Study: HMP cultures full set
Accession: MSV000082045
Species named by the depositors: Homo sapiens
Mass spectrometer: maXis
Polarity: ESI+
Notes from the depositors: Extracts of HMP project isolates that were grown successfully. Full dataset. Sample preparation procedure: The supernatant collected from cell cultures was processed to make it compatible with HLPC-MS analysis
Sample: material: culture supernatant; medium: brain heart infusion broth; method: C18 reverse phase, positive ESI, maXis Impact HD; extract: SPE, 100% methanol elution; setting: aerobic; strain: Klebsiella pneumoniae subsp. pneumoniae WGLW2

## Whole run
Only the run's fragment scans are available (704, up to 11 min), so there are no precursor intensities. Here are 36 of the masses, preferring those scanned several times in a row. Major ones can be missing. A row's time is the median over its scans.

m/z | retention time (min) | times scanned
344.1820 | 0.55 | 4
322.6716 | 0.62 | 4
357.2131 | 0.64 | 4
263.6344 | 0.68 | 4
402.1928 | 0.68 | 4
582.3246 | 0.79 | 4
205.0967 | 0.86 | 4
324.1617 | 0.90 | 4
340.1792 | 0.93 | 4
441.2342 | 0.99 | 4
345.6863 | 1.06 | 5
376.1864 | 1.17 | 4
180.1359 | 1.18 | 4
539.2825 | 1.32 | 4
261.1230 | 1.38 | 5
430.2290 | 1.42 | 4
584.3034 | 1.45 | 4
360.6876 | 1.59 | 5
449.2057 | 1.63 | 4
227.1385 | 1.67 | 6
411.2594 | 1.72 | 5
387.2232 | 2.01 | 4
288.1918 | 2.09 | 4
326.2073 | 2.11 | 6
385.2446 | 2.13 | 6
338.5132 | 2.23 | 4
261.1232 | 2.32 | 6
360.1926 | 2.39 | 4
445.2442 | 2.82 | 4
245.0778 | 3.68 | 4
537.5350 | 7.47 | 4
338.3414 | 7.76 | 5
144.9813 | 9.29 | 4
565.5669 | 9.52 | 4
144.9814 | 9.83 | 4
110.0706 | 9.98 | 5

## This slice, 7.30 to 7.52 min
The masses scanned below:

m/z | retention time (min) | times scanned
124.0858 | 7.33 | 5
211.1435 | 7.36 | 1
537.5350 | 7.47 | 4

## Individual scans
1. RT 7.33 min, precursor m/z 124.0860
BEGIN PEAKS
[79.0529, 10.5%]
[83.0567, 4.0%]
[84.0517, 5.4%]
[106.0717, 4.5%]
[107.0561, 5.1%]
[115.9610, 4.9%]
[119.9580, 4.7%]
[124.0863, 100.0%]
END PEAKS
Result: Ion formula C6H10N3+; adduct and structure open. A better scan would help confirm this.

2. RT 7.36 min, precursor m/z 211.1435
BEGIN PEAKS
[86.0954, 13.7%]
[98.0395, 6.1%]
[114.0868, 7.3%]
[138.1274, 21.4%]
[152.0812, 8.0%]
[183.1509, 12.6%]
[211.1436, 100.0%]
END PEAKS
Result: Tentatively Cyclo(proline-leucine), CC(C)CC1NC(=O)C2CCCN2C1=O or a related isomer (C11H18N2O2, [M+H]+). Estimated probability 0.65.
Peaks:
86.0954 C5H12N+
138.1274 C9H16N+
152.0812 C9H12O2+•
211.1436 C11H19N2O2+ precursor

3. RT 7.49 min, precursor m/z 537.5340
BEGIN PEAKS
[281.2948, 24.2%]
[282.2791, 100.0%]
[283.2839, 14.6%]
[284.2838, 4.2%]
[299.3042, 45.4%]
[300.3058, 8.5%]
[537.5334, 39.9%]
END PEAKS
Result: Tentatively N-[2-(hexadecanoylamino)ethyl]hexadecanamide, CCCCCCCCCCCCCCCC(=O)NCCNC(=O)CCCCCCCCCCCCCCC or a related isomer (C34H68N2O2, [M+H]+). Estimated probability 0.67.
Peaks:
281.2948 C18H37N2+
282.2791 C18H36NO+
299.3042 C18H39N2O+
537.5334 C34H69N2O2+ precursor

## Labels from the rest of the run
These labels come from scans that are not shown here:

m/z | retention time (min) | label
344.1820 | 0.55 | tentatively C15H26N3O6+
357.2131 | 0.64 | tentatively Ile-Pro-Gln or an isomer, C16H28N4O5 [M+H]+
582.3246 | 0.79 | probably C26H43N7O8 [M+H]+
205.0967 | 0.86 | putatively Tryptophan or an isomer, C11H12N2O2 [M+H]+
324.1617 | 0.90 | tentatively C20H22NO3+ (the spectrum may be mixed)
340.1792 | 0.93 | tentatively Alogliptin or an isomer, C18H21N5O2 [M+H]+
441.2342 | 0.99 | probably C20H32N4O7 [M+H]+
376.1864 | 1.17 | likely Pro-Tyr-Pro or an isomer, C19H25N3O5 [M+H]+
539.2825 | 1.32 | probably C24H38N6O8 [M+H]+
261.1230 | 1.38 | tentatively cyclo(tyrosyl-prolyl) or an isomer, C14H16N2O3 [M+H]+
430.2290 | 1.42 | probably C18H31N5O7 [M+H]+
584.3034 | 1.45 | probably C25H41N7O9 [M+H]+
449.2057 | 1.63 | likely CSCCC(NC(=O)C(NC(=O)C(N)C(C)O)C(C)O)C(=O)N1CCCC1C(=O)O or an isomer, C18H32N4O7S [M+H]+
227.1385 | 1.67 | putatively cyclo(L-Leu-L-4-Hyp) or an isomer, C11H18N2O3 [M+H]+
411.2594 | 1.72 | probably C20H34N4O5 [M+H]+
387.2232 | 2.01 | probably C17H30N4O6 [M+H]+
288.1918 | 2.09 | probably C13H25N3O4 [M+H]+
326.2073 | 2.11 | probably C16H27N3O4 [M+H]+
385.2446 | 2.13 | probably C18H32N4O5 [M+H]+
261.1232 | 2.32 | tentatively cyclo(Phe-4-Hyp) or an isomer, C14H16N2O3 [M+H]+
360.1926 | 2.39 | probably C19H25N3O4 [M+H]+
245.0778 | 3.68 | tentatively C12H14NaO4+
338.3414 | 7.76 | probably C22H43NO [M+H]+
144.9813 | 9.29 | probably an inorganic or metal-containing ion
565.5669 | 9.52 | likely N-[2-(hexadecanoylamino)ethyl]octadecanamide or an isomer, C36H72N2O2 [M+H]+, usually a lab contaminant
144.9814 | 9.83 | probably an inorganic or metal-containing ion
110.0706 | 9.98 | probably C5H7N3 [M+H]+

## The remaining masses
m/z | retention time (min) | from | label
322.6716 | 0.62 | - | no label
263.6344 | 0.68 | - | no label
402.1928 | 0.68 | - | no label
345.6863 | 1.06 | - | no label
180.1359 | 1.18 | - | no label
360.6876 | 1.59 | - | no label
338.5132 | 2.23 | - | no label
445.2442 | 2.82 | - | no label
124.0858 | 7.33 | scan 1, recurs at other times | probably C6H10N3+ (perhaps background, or a peak's tail)
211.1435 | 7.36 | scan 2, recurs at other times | tentatively Cyclo(proline-leucine) or an isomer, C11H18N2O2 [M+H]+ (perhaps background, or a peak's tail)
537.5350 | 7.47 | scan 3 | tentatively N-[2-(hexadecanoylamino)ethyl]hexadecanamide or an isomer, C34H68N2O2 [M+H]+, usually a lab contaminant